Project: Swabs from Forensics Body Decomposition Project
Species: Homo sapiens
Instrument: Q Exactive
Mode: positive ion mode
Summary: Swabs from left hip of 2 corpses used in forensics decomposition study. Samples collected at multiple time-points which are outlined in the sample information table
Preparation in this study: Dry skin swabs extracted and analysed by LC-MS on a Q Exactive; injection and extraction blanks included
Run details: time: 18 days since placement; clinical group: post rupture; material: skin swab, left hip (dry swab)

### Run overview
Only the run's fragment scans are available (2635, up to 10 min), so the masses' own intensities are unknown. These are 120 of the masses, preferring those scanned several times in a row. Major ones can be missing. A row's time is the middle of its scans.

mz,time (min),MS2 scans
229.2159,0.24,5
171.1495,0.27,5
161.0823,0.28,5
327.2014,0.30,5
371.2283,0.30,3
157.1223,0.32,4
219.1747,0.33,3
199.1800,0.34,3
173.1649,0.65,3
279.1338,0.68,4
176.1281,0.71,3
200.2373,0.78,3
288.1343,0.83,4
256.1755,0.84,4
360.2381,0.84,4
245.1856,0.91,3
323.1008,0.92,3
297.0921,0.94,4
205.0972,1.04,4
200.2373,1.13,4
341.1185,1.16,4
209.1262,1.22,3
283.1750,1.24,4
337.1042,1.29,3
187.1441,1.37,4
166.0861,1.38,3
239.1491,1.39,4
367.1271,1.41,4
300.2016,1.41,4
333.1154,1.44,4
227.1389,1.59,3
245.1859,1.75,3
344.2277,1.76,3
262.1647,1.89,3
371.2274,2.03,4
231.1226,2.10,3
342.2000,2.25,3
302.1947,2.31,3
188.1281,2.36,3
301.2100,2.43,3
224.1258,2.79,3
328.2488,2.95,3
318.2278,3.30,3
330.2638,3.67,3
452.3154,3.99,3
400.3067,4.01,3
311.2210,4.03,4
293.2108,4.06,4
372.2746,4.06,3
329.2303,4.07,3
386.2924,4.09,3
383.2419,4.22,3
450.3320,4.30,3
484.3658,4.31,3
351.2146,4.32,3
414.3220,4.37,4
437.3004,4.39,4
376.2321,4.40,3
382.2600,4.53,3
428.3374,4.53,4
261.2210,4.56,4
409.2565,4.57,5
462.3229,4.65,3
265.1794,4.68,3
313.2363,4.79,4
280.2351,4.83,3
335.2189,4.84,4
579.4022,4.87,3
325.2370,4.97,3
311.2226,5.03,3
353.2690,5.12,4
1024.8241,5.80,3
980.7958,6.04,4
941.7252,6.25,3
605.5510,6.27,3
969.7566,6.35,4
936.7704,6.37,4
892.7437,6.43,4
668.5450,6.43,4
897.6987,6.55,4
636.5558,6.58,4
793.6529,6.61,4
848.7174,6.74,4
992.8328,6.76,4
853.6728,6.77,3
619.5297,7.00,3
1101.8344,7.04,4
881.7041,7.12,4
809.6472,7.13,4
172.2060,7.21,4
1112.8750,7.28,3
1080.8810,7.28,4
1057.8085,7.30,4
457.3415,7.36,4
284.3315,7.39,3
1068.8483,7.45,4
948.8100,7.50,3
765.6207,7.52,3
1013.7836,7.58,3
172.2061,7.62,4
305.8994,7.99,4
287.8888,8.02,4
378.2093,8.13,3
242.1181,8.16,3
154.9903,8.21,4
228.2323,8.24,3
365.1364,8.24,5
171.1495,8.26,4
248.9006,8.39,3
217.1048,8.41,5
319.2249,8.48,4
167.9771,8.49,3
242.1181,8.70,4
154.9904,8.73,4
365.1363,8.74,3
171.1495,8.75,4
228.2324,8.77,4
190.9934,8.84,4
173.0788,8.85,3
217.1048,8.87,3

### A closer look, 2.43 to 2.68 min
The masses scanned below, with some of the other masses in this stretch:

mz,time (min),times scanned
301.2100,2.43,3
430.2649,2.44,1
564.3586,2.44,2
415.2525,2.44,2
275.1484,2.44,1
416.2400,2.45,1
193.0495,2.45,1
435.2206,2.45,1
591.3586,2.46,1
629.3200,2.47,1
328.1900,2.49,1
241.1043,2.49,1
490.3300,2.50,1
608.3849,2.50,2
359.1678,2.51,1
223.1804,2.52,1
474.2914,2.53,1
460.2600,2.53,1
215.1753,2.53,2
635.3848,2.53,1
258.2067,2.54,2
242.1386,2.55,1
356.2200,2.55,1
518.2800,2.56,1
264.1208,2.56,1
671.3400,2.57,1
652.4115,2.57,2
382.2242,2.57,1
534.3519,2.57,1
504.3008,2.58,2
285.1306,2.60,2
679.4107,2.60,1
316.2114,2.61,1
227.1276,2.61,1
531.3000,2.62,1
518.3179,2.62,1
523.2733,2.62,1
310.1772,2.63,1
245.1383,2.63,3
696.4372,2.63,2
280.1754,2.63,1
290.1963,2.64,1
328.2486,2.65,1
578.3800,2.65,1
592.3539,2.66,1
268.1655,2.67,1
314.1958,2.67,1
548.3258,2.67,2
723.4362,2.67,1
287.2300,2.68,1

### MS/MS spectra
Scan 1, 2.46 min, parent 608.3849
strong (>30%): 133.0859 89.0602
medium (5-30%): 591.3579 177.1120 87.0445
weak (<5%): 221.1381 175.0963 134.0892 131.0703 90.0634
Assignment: [M+NH4]+, C26H54O14, OCCOCCOCCOCCOCCOCCOCCOCCOCCOCCOCCOCCOCCO, HO-PEG13-OH [level 2].
Fragment ions: 87.0445: C4H7O2+ | 89.0602: C4H9O2+ (*CCOCCO) | 133.0859: C6H13O3+ (*CCOCCOCCO) | 177.1120: C8H17O4+ (*CCOCCOCCOCCO) | 221.1381: C10H21O5+ (*CCOCCOCCOCCOCCO)

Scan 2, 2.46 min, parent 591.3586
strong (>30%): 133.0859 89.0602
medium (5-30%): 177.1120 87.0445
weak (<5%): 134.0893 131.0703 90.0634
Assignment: Elutes with scan 1, and the two masses fit one molecule, C26H54O14, as [M+NH4]+ there and [M+H]+ here. Putatively HO-PEG13-OH (C26H54O14, [M+H]+): C(COCCOCCOCCOCCOCCOCCOCCO)OCCOCCOCCOCCOCCO Isomers are not excluded.
Fragment ions: 87.0445: C4H7O2+ | 89.0602: C4H9O2+ (*CCOCCO) | 131.0703: C6H11O3+ | 133.0859: C6H13O3+ (*CCOCCOCCO) | 177.1120: C8H17O4+ (*CCOCCOCCOCCO)

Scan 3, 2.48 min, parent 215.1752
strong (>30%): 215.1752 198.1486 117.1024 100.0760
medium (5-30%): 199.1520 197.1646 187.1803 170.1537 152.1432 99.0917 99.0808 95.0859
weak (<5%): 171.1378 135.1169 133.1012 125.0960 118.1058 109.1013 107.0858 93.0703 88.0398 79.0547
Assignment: The ion is C11H23N2O2+.
Fragment ions: 79.0547: C6H7+ | 88.0398: C3H6NO2+ | 93.0703: C7H9+ | 95.0859: C7H11+ | 99.0808: C6H11O+ | 99.0917: C5H11N2+ | 100.0760: C5H10NO+ | 107.0858: C8H11+ | 109.1013: C8H13+ | 117.1024: C5H13N2O+ (loss of C6H10O) | 125.0960: C8H13O+ (loss of C3H10N2O) | 133.1012: C10H13+ | 135.1169: C10H15+ | 152.1432: C10H18N+ (loss of CH5NO2) | 170.1537: C10H20NO+ (loss of CH3NO) | 171.1378: C10H19O2+ (loss of CH4N2) | 187.1803: C10H23N2O+ (loss of CO) | 197.1646: C11H21N2O+ (loss of H2O) | 198.1486: C11H20NO2+ (loss of NH3) | 215.1752: C11H23N2O2+ (precursor)

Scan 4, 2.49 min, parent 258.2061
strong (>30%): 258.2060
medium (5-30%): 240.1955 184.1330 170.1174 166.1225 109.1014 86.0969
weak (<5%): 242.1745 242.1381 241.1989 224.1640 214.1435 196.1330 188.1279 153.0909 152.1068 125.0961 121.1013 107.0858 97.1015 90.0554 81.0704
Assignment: Likely formula C14H27NO3 ([M+H]+, ion C14H28NO3+).
Fragment ions: 81.0704: C6H9+ | 86.0969: C5H12N+ | 90.0554: C3H8NO2+ | 97.1015: C7H13+ | 107.0858: C8H11+ | 109.1014: C8H13+ | 125.0961: C8H13O+ | 170.1174: C9H16NO2+ (loss of C5H12O) | 184.1330: C10H18NO2+ (loss of C4H10O) | 188.1279: C9H18NO3+ (loss of C5H10) | 196.1330: C11H18NO2+ | 214.1435: C11H20NO3+ (loss of C3H8) | 224.1640: C13H22NO2+ | 240.1955: C14H26NO2+ (loss of H2O) | 242.1745: C13H24NO3+ (loss of CH4) | 258.2060: C14H28NO3+ (precursor)

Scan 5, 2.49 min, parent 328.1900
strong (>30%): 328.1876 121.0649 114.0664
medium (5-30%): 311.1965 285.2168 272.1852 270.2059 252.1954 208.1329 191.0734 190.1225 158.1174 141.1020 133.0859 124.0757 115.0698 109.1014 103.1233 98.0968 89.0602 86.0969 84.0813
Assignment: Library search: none. Formula: undetermined. Low-mass fragments fit 124.0757 C7H10NO+, 121.0649 C8H9O+, 114.0664 C4H8N3O+, 109.1014 C8H13+, 103.1233 C5H15N2+, 98.0968 C6H12N+, 89.0602 C4H9O2+, 86.0969 C5H12N+, 84.0813 C5H10N+.

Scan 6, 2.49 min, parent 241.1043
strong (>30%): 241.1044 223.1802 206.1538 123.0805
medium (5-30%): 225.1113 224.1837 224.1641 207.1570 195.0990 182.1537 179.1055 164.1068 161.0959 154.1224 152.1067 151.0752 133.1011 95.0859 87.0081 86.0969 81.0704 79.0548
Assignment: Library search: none. Formula: undetermined. Neutral losses: CH2O2 to 195.0990. Low-mass fragments fit 95.0859 C7H11+, 87.0081 C3H3O3+, 81.0704 C6H9+, 79.0548 C6H7+.

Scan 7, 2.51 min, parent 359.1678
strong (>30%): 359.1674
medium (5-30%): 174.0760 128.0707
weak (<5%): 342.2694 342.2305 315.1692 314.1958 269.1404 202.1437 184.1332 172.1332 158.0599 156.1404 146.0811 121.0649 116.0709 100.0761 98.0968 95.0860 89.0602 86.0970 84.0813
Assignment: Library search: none. Formula: undetermined. Low-mass fragments fit 146.0811 C6H12NO3+, 128.0707 C6H10NO2+, 121.0649 C8H9O+, 116.0709 C5H10NO2+, 100.0761 C5H10NO+, 98.0968 C6H12N+, 95.0860 C7H11+, 89.0602 C4H9O2+, 86.0970 C5H12N+, 84.0813 C5H10N+.

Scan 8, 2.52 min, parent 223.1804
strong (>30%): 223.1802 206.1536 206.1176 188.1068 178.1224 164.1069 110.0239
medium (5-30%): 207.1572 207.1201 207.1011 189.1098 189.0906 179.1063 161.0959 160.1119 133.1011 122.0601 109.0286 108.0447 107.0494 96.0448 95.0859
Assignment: Best ion formula, uncertain: C13H23N2O+. Some main peaks are unassigned, so the spectrum may be mixed.

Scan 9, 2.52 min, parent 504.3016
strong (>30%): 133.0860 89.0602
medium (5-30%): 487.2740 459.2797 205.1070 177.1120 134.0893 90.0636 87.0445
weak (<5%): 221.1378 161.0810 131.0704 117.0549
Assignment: Likely formula C21H42O12 ([M+NH4]+, ion C21H46NO12+). Likely class: Carboxylic acids and derivatives.
Possible structures for C21H42O12 [M+NH4]+ (probability): O=C(O)CCOCCOCCOCCOCCOCCOCCOCCOCCOCCO (0.15) | COC(=O)COCCOCCOCCOCCOCCOCCOCCOCCOCCO (0.07) | other (0.78)
Fragment ions: 87.0445: C4H7O2+ | 89.0602: C4H9O2+ | 117.0549: C5H9O3+ | 133.0860: C6H13O3+ | 177.1120: C8H17O4+ | 205.1070: C9H17O5+ | 459.2797: C20H43O11+ (loss of CH3NO) | 487.2740: C21H43O12+ (loss of NH3)

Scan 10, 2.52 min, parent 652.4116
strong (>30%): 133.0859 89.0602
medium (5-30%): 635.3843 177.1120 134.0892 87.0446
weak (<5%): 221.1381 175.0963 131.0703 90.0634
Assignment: [M+NH4]+ of C28H58O15. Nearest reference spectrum HO-PEG14-OH, OCCOCCOCCOCCOCCOCCOCCOCCOCCOCCOCCOCCOCCOCCO; the fit is partial, so an isomer is as likely.
Fragment ions: 87.0446: C4H7O2+ | 89.0602: C4H9O2+ | 131.0703: C6H11O3+ | 133.0859: C6H13O3+ | 175.0963: C8H15O4+ | 177.1120: C8H17O4+ | 221.1381: C10H21O5+

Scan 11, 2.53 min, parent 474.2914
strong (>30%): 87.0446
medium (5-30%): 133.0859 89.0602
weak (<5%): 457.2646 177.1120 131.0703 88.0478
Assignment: Likely formula C20H40O11 ([M+NH4]+, ion C20H44NO11+). Likely class: Organooxygen compounds.
Possible structures for C20H40O11 [M+NH4]+ (probability): CC(=O)OCCOCCOCCOCCOCCOCCOCCOCCOCCO (in silico) (0.23) | other (0.77)
Fragment ions: 87.0446: C4H7O2+ | 89.0602: C4H9O2+ | 133.0859: C6H13O3+ | 177.1120: C8H17O4+

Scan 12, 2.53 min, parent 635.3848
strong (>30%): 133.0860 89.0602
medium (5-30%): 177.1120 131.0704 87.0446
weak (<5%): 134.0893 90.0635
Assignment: Comes out with scan 10, and together they fit one molecule, C28H58O15, as [M+NH4]+ there and [M+H]+ here. [M+H]+ of C28H58O15, probably HO-PEG14-OH, OCCOCCOCCOCCOCCOCCOCCOCCOCCOCCOCCOCCOCCOCCO. Likely class: Organooxygen compounds.
Possible structures for C28H58O15 [M+H]+ (probability): HO-PEG14-OH, OCCOCCOCCOCCOCCOCCOCCOCCOCCOCCOCCOCCOCCOCCO (0.83) | other (0.17)
Fragment ions: 87.0446: C4H7O2+ | 89.0602: C4H9O2+ (*CCOCCO) | 131.0704: C6H11O3+ | 133.0860: C6H13O3+ (*CCOCCOCCO) | 177.1120: C8H17O4+ (*CCOCCOCCOCCO)

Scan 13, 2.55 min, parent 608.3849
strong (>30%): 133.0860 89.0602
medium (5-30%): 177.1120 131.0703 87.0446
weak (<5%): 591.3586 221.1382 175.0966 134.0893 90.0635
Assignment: C26H54O14, [M+NH4]+: HO-PEG13-OH or an isomer (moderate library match). OCCOCCOCCOCCOCCOCCOCCOCCOCCOCCOCCOCCOCCO.
Fragment ions: 87.0446: C4H7O2+ | 89.0602: C4H9O2+ | 133.0860: C6H13O3+ | 177.1120: C8H17O4+ | 221.1382: C10H21O5+

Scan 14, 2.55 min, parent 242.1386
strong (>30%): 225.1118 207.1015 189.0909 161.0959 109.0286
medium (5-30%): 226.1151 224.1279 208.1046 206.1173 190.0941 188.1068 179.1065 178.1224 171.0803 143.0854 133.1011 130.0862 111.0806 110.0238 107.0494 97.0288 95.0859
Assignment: The ion is C12H20NO4+.
Fragment ions: 95.0859: C7H11+ | 97.0288: C5H5O2+ | 107.0494: C7H7O+ | 109.0286: C6H5O2+ | 110.0238: C5H4NO2+ | 111.0806: C7H11O+ | 130.0862: C6H12NO2+ | 133.1011: C10H13+ | 143.0854: C11H11+ | 161.0959: C11H13O+ | 171.0803: C12H11O+ | 178.1224: C11H16NO+ (loss of CH2O2 + H2O) | 179.1065: C11H15O2+ (loss of CH5NO2) | 188.1068: C12H14NO+ (loss of 3 H2O) | 189.0909: C12H13O2+ (loss of 2 H2O + NH3) | 206.1173: C12H16NO2+ (loss of 2 H2O) | 207.1015: C12H15O3+ (loss of H2O + NH3) | 224.1279: C12H18NO3+ (loss of H2O) | 225.1118: C12H17O4+ (loss of NH3)

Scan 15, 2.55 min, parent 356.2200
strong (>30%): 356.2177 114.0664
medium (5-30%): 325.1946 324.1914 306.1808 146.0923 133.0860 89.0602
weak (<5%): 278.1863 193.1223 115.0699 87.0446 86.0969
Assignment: The ion is C17H30N3O5+.
Fragment ions: 86.0969: C5H12N+ | 87.0446: C4H7O2+ | 114.0664: C4H8N3O+ | 146.0923: C5H12N3O2+ | 306.1808: C16H24N3O3+ | 324.1914: C16H26N3O4+ (loss of CH4O) | 356.2177: C17H30N3O5+ (precursor)

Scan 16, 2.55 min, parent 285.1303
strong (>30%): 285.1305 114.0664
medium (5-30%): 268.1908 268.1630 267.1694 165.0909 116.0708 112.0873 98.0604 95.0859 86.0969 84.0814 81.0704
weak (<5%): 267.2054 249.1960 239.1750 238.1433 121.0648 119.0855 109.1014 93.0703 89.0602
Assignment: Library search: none. Ranked ion formulas (unconfirmed): C10H17N6O4+ 0.17. Low-mass fragments fit 116.0708 C5H10NO2+, 114.0664 C4H8N3O+, 112.0873 C5H10N3+, 95.0859 C7H11+, 84.0814 C5H10N+, 81.0704 C6H9+.

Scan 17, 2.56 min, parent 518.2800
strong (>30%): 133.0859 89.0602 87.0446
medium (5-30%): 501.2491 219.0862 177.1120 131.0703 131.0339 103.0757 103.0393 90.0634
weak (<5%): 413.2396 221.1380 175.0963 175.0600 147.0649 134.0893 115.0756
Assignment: Likely formula C21H40O13 ([M+NH4]+, ion C21H44NO13+).
Fragment ions: 87.0446: C4H7O2+ | 89.0602: C4H9O2+ | 103.0393: C4H7O3+ | 103.0757: C5H11O2+ | 131.0339: C5H7O4+ | 131.0703: C6H11O3+ | 133.0859: C6H13O3+ | 175.0600: C7H11O5+ | 175.0963: C8H15O4+ | 177.1120: C8H17O4+ | 219.0862: C9H15O6+

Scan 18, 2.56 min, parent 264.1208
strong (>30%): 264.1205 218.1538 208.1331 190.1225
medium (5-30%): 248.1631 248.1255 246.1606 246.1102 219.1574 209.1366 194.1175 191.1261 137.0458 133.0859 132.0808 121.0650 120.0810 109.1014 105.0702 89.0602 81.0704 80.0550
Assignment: Likely formula C12H19NO4 ([M+Na]+, ion C12H19NNaO4+). This ion alone may not settle the call.
Fragment ions: 81.0704: C6H9+ | 89.0602: C4H9O2+ | 105.0702: C8H9+ | 109.1014: C8H13+ | 120.0810: C8H10N+ | 121.0650: C8H9O+ | 132.0808: C9H10N+ | 133.0859: C6H13O3+ | 190.1225: C12H16NO+ | 194.1175: C11H16NO2+ (loss of CH3NaO2) | 246.1102: C12H17NNaO3+ (loss of H2O) | 264.1205: C12H19NNaO4+ (precursor)

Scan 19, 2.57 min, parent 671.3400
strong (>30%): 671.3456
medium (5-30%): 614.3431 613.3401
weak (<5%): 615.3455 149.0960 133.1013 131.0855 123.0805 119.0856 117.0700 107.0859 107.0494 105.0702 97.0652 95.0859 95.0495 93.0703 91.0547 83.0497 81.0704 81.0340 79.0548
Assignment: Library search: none. Ranked ion formulas (unconfirmed): C35H52NaO11+ 0.26. Low-mass fragments fit 131.0855 C10H11+, 123.0805 C8H11O+, 119.0856 C9H11+, 117.0700 C9H9+, 107.0859 C8H11+, 107.0494 C7H7O+, 105.0702 C8H9+, 97.0652 C6H9O+, 95.0859 C7H11+, 95.0495 C6H7O+, 93.0703 C7H9+, 91.0547 C7H7+, 83.0497 C5H7O+, 81.0704 C6H9+, 81.0340 C5H5O+, 79.0548 C6H7+.

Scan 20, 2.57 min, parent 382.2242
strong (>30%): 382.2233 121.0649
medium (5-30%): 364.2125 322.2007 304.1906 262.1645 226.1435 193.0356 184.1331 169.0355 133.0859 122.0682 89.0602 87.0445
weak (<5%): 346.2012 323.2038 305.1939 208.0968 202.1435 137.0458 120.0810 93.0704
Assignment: Best ion formula, uncertain: C20H32NO6+.
Fragment ions: 87.0445: C4H7O2+ | 89.0602: C4H9O2+ | 93.0704: C7H9+ | 121.0649: C8H9O+ | 133.0859: C6H13O3+ | 184.1331: C10H18NO2+ | 202.1435: C10H20NO3+ | 226.1435: C12H20NO3+ | 262.1645: C12H24NO5+ | 304.1906: C18H26NO3+ (loss of C2H6O3) | 322.2007: C18H28NO4+ (loss of C2H4O2) | 346.2012: C20H28NO4+ (loss of 2 H2O) | 364.2125: C20H30NO5+ (loss of H2O) | 382.2233: C20H32NO6+ (precursor)

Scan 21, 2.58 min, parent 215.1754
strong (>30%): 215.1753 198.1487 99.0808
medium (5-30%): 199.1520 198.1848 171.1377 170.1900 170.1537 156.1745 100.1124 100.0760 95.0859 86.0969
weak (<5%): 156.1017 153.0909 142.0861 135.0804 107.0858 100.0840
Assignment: Best ion formula, uncertain: C11H23N2O2+.
Fragment ions: 86.0969: C5H12N+ | 95.0859: C7H11+ | 99.0808: C6H11O+ | 100.0760: C5H10NO+ | 100.1124: C6H14N+ | 142.0861: C7H12NO2+ (loss of C4H11N) | 156.1745: C10H22N+ (loss of CHNO2) | 170.1537: C10H20NO+ (loss of CH3NO) | 171.1377: C10H19O2+ (loss of CH4N2) | 198.1487: C11H20NO2+ (loss of NH3) | 215.1753: C11H23N2O2+ (precursor)

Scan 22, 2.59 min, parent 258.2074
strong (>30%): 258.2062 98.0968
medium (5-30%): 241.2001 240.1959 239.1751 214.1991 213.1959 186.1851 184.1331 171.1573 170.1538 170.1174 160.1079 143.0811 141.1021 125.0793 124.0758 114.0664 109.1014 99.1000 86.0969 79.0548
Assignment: Best ion formula, uncertain: C14H28NO3+.
Fragment ions: 79.0548: C6H7+ | 86.0969: C5H12N+ | 98.0968: C6H12N+ | 109.1014: C8H13+ | 124.0758: C7H10NO+ | 170.1174: C9H16NO2+ (loss of C5H12O) | 170.1538: C10H20NO+ (loss of C4H8O2) | 184.1331: C10H18NO2+ (loss of C4H10O) | 186.1851: C11H24NO+ (loss of C3H4O2) | 240.1959: C14H26NO2+ (loss of H2O) | 258.2062: C14H28NO3+ (precursor)

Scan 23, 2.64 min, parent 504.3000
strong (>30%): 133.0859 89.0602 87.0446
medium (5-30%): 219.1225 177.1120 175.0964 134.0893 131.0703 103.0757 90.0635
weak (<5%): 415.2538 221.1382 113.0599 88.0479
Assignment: Likely formula C21H42O12 ([M+NH4]+, ion C21H46NO12+).
Possible structures for C21H42O12 [M+NH4]+ (probability): O=C(O)CCOCCOCCOCCOCCOCCOCCOCCOCCOCCO (0.13) | COC(=O)COCCOCCOCCOCCOCCOCCOCCOCCOCCO (0.12) | other (0.75)
Fragment ions: 87.0446: C4H7O2+ | 89.0602: C4H9O2+ | 103.0757: C5H11O2+ | 131.0703: C6H11O3+ | 133.0859: C6H13O3+ | 175.0964: C8H15O4+ | 177.1120: C8H17O4+ | 219.1225: C10H19O5+

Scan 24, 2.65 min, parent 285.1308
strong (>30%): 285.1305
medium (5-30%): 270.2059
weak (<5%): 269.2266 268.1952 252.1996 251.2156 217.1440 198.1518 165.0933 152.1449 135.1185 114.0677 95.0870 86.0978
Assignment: The ion is C12H22NaO6+. This ion alone may not settle the call.

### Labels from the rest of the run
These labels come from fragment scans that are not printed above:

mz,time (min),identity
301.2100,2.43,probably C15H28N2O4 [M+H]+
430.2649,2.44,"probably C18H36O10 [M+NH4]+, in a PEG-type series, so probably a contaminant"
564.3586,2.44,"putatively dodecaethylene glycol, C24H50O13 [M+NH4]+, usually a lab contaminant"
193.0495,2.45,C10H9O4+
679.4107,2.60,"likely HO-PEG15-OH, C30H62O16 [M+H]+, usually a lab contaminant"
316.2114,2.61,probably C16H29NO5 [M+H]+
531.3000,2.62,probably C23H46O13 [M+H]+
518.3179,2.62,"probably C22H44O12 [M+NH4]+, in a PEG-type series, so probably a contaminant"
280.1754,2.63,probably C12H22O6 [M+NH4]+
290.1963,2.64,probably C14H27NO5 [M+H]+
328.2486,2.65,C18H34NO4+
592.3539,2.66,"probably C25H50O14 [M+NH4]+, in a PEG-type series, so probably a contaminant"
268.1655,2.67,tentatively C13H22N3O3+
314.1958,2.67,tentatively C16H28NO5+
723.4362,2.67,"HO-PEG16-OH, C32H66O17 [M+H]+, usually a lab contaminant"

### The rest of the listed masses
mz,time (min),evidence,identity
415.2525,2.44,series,"likely an ethoxylated polymer, one of a series with steps of C2H4O"
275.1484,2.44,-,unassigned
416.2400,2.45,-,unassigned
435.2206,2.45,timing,"probably [M+Na]+ of the molecule that gives 430.2649 (C18H36O10), in a PEG-type series, so probably a contaminant"
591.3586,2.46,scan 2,"putatively HO-PEG13-OH, C26H54O14 [M+H]+, usually a lab contaminant"
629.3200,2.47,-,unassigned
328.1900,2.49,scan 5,unassigned
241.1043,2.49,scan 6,unassigned
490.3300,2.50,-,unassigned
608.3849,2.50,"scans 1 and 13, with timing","probably [M+NH4]+ of the molecule that gives 591.3586 (putatively HO-PEG13-OH), usually a lab contaminant"
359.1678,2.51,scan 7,unassigned
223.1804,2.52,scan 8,tentatively C13H23N2O+ (the spectrum may be mixed)
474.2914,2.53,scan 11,"probably C20H40O11 [M+NH4]+, in a PEG-type series, so probably a contaminant"
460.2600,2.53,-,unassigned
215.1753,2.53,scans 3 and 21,C11H23N2O2+
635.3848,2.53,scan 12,"likely HO-PEG14-OH, C28H58O15 [M+H]+, usually a lab contaminant"
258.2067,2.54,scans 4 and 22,probably C14H27NO3 [M+H]+
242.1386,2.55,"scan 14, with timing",probably [M+H]+ of the molecule that gives 264.1208 (C12H19NO4)
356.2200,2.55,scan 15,C17H30N3O5+
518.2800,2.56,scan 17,probably C21H40O13 [M+NH4]+
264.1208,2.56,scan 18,probably C12H19NO4 [M+Na]+
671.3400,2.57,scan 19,unassigned
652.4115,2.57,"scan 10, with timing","probably [M+NH4]+ of the molecule that gives 635.3848 (likely HO-PEG14-OH), usually a lab contaminant"
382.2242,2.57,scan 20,tentatively C20H32NO6+
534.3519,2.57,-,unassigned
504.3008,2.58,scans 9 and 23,"probably C21H42O12 [M+NH4]+, in a PEG-type series, so probably a contaminant"
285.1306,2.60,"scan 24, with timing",probably [M+Na]+ of the molecule that gives 280.1754 (C12H22O6)
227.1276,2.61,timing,probably [M+H-2H2O]+ of the molecule that gives 280.1754 (C12H22O6)
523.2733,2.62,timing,"probably [M+Na]+ of the molecule that gives 518.3179 (C22H44O12), in a PEG-type series, so probably a contaminant"
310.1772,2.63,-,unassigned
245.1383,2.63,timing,probably [M+H-H2O]+ of the molecule that gives 280.1754 (C12H22O6)
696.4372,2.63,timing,"probably [M+NH4]+ of the molecule that gives 679.4107 (likely HO-PEG15-OH), usually a lab contaminant"
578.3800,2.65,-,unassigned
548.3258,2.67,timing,probably [M+NH4]+ of the molecule that gives 531.3000 (C23H46O13)
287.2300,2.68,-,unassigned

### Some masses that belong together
- At 2.44 min, 2 masses probably come from one molecule, C18H36O10, in a PEG-type series, so probably a contaminant: 430.2649 [M+NH4]+ and 435.2206 [M+Na]+.
- At 2.46 min, 2 masses probably come from one molecule, putatively HO-PEG13-OH (C26H54O14), usually a lab contaminant: 591.3586 [M+H]+ and 608.3849 [M+NH4]+.
- At 2.53 min, 2 masses probably come from one molecule, likely HO-PEG14-OH (C28H58O15), usually a lab contaminant: 635.3848 [M+H]+ and 652.4115 [M+NH4]+.
- At 2.56 min, 2 masses probably come from one molecule, C12H19NO4: 264.1208 [M+Na]+ and 242.1386 [M+H]+.
- At 2.60 min, 2 masses probably come from one molecule, likely HO-PEG15-OH (C30H62O16), usually a lab contaminant: 679.4107 [M+H]+ and 696.4372 [M+NH4]+.
- At 2.62 min, 2 masses probably come from one molecule, C23H46O13: 531.3000 [M+H]+ and 548.3258 [M+NH4]+.
- At 2.62 min, 2 masses probably come from one molecule, C22H44O12, in a PEG-type series, so probably a contaminant: 518.3179 [M+NH4]+ and 523.2733 [M+Na]+.
- At 2.63 min, 4 masses probably come from one molecule, C12H22O6: 280.1754 [M+NH4]+, 285.1306 [M+Na]+, 245.1383 [M+H-H2O]+ and 227.1276 [M+H-2H2O]+.